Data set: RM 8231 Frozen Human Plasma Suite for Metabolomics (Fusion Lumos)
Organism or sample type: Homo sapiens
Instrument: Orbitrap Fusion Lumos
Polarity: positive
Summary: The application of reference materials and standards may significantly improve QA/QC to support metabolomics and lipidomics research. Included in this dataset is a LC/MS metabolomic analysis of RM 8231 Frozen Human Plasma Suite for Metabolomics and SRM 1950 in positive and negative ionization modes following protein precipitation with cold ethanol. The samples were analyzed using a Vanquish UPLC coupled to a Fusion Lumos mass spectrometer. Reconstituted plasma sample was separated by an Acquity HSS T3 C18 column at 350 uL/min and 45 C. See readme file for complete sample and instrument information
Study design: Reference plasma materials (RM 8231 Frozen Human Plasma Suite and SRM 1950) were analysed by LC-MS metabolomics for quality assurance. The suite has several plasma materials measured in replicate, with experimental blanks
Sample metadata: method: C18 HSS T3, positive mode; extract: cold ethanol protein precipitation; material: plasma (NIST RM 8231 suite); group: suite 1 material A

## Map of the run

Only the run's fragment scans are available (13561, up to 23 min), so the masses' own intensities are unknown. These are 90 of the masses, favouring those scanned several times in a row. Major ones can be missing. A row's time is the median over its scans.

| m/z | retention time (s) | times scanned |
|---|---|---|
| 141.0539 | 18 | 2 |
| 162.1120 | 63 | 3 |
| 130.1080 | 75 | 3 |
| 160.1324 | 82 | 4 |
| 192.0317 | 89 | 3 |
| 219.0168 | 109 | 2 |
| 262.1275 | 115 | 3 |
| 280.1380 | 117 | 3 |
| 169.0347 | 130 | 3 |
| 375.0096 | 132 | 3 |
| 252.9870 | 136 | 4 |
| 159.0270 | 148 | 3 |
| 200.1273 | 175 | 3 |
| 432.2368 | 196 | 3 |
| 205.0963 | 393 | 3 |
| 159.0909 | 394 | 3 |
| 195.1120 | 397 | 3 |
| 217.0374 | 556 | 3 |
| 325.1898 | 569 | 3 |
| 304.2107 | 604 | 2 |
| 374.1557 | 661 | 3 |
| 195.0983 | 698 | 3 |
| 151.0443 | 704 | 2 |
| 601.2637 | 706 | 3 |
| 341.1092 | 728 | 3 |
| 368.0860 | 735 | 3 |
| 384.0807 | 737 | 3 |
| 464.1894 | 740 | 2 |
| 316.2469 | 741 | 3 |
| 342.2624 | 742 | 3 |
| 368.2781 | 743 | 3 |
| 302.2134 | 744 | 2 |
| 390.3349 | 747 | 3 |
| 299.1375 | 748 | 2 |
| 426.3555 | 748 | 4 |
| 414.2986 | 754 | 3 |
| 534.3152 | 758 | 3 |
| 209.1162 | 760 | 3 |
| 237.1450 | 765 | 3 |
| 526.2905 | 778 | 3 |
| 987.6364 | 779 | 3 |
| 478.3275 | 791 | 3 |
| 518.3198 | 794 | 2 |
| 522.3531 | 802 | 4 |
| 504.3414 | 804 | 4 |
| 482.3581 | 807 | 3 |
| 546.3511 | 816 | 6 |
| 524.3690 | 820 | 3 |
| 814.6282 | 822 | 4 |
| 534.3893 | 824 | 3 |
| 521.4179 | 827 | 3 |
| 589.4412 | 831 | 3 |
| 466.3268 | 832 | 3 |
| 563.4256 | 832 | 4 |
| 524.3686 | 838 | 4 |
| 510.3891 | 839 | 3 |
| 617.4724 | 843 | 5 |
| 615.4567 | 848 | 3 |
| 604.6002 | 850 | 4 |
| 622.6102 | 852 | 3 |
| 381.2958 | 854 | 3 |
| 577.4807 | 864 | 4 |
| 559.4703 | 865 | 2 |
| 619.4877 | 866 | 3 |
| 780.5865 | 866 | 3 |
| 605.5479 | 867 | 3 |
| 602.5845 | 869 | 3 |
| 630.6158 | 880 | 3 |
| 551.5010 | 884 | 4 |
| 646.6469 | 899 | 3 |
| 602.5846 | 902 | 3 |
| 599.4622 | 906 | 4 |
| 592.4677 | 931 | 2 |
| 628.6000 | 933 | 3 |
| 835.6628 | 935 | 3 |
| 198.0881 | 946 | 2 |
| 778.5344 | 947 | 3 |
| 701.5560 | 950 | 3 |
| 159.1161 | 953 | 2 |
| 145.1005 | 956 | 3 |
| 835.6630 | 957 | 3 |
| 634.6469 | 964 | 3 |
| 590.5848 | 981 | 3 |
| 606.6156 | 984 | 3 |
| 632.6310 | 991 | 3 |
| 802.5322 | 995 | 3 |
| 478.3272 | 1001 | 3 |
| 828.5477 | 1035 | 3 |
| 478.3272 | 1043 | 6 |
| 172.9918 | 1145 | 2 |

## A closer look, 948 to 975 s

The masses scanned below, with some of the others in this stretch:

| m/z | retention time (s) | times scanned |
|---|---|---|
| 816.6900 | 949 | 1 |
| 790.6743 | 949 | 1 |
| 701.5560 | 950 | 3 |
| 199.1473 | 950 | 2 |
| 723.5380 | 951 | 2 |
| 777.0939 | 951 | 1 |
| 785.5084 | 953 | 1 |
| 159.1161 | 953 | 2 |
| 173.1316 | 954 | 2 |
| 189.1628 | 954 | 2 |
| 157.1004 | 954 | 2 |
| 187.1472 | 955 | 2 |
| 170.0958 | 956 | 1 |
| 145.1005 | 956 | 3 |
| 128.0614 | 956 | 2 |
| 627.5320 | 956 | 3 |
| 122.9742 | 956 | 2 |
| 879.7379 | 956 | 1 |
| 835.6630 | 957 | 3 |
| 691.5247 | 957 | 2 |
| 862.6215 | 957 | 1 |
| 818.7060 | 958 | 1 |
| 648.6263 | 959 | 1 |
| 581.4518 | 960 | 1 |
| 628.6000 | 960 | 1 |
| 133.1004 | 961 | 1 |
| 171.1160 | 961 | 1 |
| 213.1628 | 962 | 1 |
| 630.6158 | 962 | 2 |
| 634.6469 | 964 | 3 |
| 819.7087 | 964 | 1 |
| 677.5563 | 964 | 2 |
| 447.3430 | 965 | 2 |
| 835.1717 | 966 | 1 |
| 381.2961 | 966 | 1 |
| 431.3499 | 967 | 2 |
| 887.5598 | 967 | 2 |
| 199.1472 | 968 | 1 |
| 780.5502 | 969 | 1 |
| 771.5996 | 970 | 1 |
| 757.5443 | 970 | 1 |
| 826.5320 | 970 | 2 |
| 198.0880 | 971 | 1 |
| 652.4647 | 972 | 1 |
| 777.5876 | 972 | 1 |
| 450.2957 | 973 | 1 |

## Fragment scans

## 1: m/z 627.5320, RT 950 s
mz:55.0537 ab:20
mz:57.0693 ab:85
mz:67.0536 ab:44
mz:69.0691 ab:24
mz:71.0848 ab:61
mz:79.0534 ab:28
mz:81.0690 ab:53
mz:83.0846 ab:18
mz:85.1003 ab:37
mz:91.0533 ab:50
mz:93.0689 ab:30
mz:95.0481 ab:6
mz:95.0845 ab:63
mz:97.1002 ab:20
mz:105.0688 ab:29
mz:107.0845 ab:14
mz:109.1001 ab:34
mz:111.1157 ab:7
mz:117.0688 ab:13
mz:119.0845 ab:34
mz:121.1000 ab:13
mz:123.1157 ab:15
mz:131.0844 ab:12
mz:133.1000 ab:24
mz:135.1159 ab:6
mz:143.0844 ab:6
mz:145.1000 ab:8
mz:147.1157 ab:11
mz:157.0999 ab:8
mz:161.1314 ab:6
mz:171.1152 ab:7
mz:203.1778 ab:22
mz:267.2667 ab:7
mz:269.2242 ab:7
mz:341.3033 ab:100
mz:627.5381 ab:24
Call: Best ion formula, uncertain: C41H71O4+.
Peaks:
341.3033 = C21H41O3+
269.2242 = C20H29+
267.2667 = C18H35O+
203.1778 = C15H23+
171.1152 = C13H15+
161.1314 = C12H17+
157.0999 = C12H13+
147.1157 = C11H15+
145.1000 = C11H13+
143.0844 = C11H11+
135.1159 = C10H15+
133.1000 = C10H13+
131.0844 = C10H11+
123.1157 = C9H15+
121.1000 = C9H13+
119.0845 = C9H11+
117.0688 = C9H9+
111.1157 = C8H15+
109.1001 = C8H13+
107.0845 = C8H11+
105.0688 = C8H9+
97.1002 = C7H13+
95.0845 = C7H11+
95.0481 = C6H7O+
93.0689 = C7H9+
91.0533 = C7H7+
85.1003 = C6H13+
83.0846 = C6H11+
81.0690 = C6H9+
79.0534 = C6H7+
71.0848 = C5H11+
69.0691 = C5H9+
67.0536 = C5H7+
57.0693 = C4H9+
55.0537 = C4H7+

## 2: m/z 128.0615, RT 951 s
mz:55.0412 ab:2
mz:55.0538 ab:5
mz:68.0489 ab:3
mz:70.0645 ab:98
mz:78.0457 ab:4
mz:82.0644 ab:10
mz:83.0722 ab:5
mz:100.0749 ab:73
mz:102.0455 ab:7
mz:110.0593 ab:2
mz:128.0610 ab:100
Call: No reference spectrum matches. No formula scored well.

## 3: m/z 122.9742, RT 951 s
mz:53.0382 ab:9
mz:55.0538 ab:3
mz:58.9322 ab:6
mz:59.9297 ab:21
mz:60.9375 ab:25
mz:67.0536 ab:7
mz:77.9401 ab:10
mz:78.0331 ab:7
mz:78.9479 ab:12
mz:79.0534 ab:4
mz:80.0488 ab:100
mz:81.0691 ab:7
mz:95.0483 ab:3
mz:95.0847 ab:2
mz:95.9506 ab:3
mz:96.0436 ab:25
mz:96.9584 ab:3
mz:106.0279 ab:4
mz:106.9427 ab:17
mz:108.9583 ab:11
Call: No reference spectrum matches. No formula scored well.

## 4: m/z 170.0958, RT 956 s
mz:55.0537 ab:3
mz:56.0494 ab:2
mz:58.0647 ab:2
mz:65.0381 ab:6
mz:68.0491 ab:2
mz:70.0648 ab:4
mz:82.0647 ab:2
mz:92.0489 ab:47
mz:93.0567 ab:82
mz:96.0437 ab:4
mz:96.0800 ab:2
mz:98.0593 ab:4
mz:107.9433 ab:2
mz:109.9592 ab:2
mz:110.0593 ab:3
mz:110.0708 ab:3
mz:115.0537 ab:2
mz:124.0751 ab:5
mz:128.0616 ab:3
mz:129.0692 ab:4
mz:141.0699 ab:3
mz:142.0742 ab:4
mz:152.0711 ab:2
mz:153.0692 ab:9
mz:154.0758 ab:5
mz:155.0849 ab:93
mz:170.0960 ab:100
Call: Composition C12H12N+; not identified further. Class: Benzene and substituted derivatives. This scan alone may not settle the call.
Peaks:
170.0960 = precursor
153.0692 = C12H9+ loss of NH3
93.0567 = C6H7N+•
92.0489 = C6H6N+ loss of C6H6
70.0648 = C4H8N+ loss of C8H4
65.0381 = C5H5+ loss of C7H7N

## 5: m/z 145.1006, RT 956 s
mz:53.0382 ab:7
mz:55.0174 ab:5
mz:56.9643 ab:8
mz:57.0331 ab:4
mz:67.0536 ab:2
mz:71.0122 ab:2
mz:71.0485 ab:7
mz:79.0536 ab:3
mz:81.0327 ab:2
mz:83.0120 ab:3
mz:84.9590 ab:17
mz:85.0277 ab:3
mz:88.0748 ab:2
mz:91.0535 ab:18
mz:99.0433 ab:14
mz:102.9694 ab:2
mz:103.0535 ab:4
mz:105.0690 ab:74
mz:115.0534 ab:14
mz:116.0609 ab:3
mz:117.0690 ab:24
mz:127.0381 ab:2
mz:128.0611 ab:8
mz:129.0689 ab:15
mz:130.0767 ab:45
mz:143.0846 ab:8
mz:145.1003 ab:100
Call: Composition C11H13+; not identified further.
Peaks:
145.1003 = precursor
130.0767 = C10H10+•
129.0689 = C10H9+ loss of CH4
117.0690 = C9H9+ loss of C2H4
115.0534 = C9H7+ loss of C2H6
105.0690 = C8H9+ loss of C3H4
103.0535 = C8H7+ loss of C3H6
91.0535 = C7H7+ loss of C4H6
79.0536 = C6H7+ loss of C5H6
53.0382 = C4H5+ loss of C7H8

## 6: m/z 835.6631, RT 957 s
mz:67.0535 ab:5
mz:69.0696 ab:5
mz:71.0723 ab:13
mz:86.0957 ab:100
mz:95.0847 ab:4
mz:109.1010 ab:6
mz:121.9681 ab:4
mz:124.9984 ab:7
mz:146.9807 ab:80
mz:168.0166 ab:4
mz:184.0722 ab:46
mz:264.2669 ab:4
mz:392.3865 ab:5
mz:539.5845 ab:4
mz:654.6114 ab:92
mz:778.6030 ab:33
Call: Likely formula C47H93N2O6P ([M+Na]+, ion C47H93N2NaO6P+).
Peaks:
778.6030 = C44H86NNaO6P+ loss of C3H7N
392.3865 = C26H50NO+
264.2669 = C18H34N+
146.9807 = C2H5NaO4P+
109.1010 = C8H13+
95.0847 = C7H11+
86.0957 = C5H12N+
69.0696 = C5H9+
67.0535 = C5H7+

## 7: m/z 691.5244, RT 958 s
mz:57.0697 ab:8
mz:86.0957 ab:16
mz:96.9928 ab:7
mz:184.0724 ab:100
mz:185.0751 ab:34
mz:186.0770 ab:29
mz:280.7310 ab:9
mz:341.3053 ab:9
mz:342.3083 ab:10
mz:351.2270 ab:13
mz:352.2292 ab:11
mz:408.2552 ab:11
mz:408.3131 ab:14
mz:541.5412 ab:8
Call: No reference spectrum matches. No formula scored well. By mass alone: 86.0957 C5H12N+, 57.0697 C4H9+.

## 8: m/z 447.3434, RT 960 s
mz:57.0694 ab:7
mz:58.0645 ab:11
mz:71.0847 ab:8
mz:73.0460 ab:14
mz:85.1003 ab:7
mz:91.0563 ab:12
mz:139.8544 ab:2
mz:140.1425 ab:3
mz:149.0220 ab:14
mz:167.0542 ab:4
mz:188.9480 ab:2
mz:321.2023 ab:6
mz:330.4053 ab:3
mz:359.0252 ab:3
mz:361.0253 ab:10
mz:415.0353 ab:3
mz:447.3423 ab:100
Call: Composition C26H48NaO4+; not identified further.

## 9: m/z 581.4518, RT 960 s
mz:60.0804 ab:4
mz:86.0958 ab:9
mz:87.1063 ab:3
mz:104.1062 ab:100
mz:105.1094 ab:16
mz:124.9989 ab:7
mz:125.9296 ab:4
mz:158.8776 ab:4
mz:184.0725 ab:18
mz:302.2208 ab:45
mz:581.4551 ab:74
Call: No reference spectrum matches. No formula scored well. By mass alone: 104.1062 C5H14NO+, 86.0958 C5H12N+. Often a marker: 104.1062 (choline); isomers are possible.

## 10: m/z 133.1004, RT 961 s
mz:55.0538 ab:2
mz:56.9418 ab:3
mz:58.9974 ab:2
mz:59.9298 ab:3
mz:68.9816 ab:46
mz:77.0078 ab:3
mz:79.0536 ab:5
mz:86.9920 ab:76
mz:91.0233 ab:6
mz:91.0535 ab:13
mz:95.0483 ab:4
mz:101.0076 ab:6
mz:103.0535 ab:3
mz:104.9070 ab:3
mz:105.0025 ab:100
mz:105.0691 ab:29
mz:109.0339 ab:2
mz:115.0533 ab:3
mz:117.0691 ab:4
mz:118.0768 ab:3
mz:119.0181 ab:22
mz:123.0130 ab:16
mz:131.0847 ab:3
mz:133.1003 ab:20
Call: Composition C10H13+; not identified further. May be an in-source fragment. Much of the strong signal is not assigned to this ion.

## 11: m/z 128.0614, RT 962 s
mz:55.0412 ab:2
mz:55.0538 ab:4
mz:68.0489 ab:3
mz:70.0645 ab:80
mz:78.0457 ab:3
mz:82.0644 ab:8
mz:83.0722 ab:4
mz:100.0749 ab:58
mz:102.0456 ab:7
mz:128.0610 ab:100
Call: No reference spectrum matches. No formula scored well.

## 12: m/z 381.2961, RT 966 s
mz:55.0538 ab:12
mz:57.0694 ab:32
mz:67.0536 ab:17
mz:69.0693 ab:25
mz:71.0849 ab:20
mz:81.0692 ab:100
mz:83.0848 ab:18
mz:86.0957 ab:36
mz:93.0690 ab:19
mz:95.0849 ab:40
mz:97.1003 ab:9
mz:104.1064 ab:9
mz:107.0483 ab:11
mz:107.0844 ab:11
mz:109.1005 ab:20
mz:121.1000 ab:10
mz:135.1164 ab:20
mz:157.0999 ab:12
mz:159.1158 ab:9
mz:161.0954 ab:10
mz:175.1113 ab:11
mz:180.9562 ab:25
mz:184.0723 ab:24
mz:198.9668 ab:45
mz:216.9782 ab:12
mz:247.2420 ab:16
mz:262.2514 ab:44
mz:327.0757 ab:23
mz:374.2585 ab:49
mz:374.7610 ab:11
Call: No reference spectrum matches. No formula scored well. By mass alone: 159.1158 C12H15+, 157.0999 C12H13+, 135.1164 C10H15+, 121.1000 C9H13+, 109.1005 C8H13+, 107.0844 C8H11+, 107.0483 C7H7O+, 104.1064 C5H14NO+, 97.1003 C7H13+, 95.0849 C7H11+, 93.0690 C7H9+, 86.0957 C5H12N+, 83.0848 C6H11+, 81.0692 C6H9+, 71.0849 C5H11+, 69.0693 C5H9+, 67.0536 C5H7+, 57.0694 C4H9+, 55.0538 C4H7+.

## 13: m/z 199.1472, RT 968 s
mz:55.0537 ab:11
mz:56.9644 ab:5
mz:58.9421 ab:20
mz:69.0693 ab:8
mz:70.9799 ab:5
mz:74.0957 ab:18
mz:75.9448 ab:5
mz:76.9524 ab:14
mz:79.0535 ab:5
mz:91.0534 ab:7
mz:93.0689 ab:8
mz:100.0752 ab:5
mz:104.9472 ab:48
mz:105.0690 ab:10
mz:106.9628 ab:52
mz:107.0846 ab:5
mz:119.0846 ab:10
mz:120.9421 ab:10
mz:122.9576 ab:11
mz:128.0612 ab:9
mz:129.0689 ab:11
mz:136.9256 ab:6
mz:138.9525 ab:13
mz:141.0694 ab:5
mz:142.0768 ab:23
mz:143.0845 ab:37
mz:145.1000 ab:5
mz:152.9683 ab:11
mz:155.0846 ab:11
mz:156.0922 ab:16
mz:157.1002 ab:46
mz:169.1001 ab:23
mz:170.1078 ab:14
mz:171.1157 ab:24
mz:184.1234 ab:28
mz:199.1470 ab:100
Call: Composition C15H19+; not identified further.
Peaks:
199.1470 = precursor
184.1234 = C14H16+•
171.1157 = C13H15+ loss of C2H4
170.1078 = C13H14+•
169.1001 = C13H13+ loss of C2H6
157.1002 = C12H13+ loss of C3H6
156.0922 = C12H12+•
155.0846 = C12H11+ loss of C3H8
145.1000 = C11H13+ loss of C4H6
143.0845 = C11H11+ loss of C4H8
142.0768 = C11H10+•
141.0694 = C11H9+ loss of C4H10
129.0689 = C10H9+ loss of C5H10
128.0612 = C10H8+•
119.0846 = C9H11+ loss of C6H8
107.0846 = C8H11+ loss of C7H8
105.0690 = C8H9+ loss of C7H10
93.0689 = C7H9+ loss of C8H10
91.0534 = C7H7+ loss of C8H12
79.0535 = C6H7+ loss of C9H12
69.0693 = C5H9+ loss of C10H10
55.0537 = C4H7+ loss of C11H12

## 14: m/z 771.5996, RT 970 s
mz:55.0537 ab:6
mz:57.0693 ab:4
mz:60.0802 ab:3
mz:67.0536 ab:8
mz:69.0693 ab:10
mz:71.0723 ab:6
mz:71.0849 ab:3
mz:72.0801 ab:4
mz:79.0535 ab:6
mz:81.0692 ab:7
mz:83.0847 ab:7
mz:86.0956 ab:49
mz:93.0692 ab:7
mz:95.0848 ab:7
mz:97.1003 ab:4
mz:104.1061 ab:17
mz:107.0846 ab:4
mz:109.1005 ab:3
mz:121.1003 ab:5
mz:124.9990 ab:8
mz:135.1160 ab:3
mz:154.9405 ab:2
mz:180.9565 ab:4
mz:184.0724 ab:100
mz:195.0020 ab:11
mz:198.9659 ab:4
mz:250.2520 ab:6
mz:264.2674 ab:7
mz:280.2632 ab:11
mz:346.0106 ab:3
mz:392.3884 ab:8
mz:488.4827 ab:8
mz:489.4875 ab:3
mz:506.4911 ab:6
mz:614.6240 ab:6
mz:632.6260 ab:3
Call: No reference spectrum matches. No formula scored well. By mass alone: 104.1061 C5H14NO+, 95.0848 C7H11+, 93.0692 C7H9+, 86.0956 C5H12N+, 83.0847 C6H11+, 81.0692 C6H9+, 79.0535 C6H7+, 69.0693 C5H9+, 67.0536 C5H7+, 55.0537 C4H7+. Often a marker: 104.1061 (choline); isomers are possible.

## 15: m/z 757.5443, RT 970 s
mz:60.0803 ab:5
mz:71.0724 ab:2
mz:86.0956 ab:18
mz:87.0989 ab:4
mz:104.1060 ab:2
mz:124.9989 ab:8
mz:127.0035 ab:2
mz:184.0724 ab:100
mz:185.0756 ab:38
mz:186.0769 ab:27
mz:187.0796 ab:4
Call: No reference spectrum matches. Ranked ion formulas (unconfirmed): C41H78N2O8P+ 0.18. By mass alone: 86.0956 C5H12N+.

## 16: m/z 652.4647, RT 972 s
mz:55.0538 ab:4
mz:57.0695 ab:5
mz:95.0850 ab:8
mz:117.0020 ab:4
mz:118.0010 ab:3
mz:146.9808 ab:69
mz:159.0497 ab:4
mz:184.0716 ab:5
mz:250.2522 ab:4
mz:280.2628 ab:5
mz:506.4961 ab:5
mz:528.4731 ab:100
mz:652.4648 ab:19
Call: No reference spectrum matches. No formula scored well. By mass alone: 95.0850 C7H11+, 57.0695 C4H9+.

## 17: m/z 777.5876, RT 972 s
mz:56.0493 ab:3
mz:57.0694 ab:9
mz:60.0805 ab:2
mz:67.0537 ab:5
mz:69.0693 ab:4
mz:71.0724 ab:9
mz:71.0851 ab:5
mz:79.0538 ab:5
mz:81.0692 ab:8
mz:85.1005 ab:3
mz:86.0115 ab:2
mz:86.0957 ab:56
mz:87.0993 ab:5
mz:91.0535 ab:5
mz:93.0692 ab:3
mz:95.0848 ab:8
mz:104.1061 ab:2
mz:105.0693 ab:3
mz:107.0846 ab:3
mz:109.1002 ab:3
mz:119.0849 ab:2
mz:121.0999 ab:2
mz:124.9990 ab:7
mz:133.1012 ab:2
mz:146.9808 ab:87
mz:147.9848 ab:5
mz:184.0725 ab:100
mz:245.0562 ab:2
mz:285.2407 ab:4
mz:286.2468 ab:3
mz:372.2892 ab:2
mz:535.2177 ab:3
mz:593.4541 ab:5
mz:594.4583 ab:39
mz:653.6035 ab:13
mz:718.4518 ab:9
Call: Best ion formula, uncertain: C45H82N2O6P+.
Peaks:
594.4583 = C35H65NO4P+ loss of C10H17NO2
285.2407 = C17H33O3+
184.0725 = C5H15NO4P+
124.9990 = C2H6O4P+
95.0848 = C7H11+
91.0535 = C7H7+
86.0957 = C5H12N+
81.0692 = C6H9+
79.0538 = C6H7+
71.0851 = C5H11+
67.0537 = C5H7+
57.0694 = C4H9+

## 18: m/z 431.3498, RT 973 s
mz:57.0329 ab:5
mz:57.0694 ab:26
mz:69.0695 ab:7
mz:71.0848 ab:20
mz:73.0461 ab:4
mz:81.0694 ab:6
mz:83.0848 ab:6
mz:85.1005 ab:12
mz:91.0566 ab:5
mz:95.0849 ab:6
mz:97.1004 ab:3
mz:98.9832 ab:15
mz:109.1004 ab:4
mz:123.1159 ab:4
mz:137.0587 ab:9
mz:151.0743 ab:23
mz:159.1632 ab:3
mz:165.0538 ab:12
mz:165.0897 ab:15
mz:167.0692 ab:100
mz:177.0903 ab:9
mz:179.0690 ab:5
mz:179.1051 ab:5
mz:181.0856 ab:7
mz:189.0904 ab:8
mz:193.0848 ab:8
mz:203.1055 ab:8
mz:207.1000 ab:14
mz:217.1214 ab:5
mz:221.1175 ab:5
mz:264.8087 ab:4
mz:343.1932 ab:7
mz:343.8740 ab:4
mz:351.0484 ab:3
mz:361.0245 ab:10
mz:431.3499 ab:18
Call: Likely formula C28H46O3 ([M+H]+, ion C28H47O3+).
Possible structures for C28H46O3 [M+H]+ (probability):
CC(=CCC1=C(O)C(C)=C(C)C(=O)C1=O)CCCC(C)CCCC(C)CCCC(C)C: 0.25
CC1=C(C)C2=C(CCC(C)(CCCC(C)CCCC(C)CCCC(C)C)O2)C(=O)C1=O: 0.19
2-hexadecyl-2,7,8-trimethyl-3,4-dihydrochromene-5,6-dione, CCCCCCCCCCCCCCCCC1(C)CCC2=C(O1)C(C)=C(C)C(=O)C2=O: 0.03
other: 0.53
Peaks:
431.3499 = precursor
217.1214 = C14H17O2+
207.1000 = C12H15O3+
203.1055 = C13H15O2+
193.0848 = C11H13O3+
189.0904 = C12H13O2+
179.1051 = C11H15O2+
179.0690 = C10H11O3+
177.0903 = C11H13O2+
167.0692 = C9H11O3+
165.0897 = C10H13O2+
165.0538 = C9H9O3+
151.0743 = C9H11O2+
137.0587 = C8H9O2+
109.1004 = C8H13+
95.0849 = C7H11+
85.1005 = C6H13+
83.0848 = C6H11+
81.0694 = C6H9+
71.0848 = C5H11+
69.0695 = C5H9+
57.0694 = C4H9+
57.0329 = C3H5O+

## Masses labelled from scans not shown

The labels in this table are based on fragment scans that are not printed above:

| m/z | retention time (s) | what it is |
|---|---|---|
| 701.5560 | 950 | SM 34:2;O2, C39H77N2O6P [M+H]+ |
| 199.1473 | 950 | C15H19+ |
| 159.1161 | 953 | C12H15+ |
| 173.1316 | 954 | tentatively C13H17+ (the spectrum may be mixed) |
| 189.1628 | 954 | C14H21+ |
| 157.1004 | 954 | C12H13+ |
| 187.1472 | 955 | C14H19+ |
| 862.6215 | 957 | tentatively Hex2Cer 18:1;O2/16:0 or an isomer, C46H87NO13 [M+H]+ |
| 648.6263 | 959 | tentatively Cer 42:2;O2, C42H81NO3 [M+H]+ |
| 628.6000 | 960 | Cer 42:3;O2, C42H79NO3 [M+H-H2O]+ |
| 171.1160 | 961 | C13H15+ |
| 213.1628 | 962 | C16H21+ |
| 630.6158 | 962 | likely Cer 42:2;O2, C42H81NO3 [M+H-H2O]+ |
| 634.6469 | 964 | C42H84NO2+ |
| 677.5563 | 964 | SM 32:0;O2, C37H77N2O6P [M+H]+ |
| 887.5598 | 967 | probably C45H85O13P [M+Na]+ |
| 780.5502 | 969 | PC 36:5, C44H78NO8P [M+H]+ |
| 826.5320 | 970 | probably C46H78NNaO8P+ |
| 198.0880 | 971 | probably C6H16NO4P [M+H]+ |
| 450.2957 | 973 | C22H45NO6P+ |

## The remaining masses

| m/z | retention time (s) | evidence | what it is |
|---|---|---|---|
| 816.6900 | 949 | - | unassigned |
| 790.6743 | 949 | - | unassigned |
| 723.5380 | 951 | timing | probably [M+Na]+ of the molecule that gives 701.5560 (SM 34:2;O2) |
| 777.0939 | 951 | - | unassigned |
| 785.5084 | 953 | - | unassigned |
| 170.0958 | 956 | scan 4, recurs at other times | probably C12H12N+ (perhaps background, or a peak's tail) |
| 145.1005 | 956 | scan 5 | C11H13+ |
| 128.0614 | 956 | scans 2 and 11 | unassigned |
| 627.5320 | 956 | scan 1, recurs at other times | tentatively C41H71O4+ (perhaps background, or a peak's tail) |
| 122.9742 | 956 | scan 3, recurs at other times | unassigned (perhaps background, or a peak's tail) |
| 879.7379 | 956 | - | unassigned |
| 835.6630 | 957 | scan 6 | probably C47H93N2O6P [M+Na]+ |
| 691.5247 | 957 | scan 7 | unassigned |
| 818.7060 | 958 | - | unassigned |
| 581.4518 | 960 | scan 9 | unassigned |
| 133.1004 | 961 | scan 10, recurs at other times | probably C10H13+ (the spectrum may be mixed) (perhaps background, or a peak's tail) |
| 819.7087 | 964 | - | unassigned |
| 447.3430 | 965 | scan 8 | probably C26H48NaO4+ |
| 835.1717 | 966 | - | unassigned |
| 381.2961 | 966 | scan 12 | unassigned |
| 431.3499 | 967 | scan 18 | probably C28H46O3 [M+H]+ |
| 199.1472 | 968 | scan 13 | C15H19+ |
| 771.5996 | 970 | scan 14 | unassigned |
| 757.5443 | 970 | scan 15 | unassigned |
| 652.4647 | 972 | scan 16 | unassigned |
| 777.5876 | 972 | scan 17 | tentatively C45H82N2O6P+ |

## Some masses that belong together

- At 950 s, 2 masses probably come from one molecule, SM 34:2;O2 (C39H77N2O6P): 701.5560 [M+H]+ and 723.5380 [M+Na]+.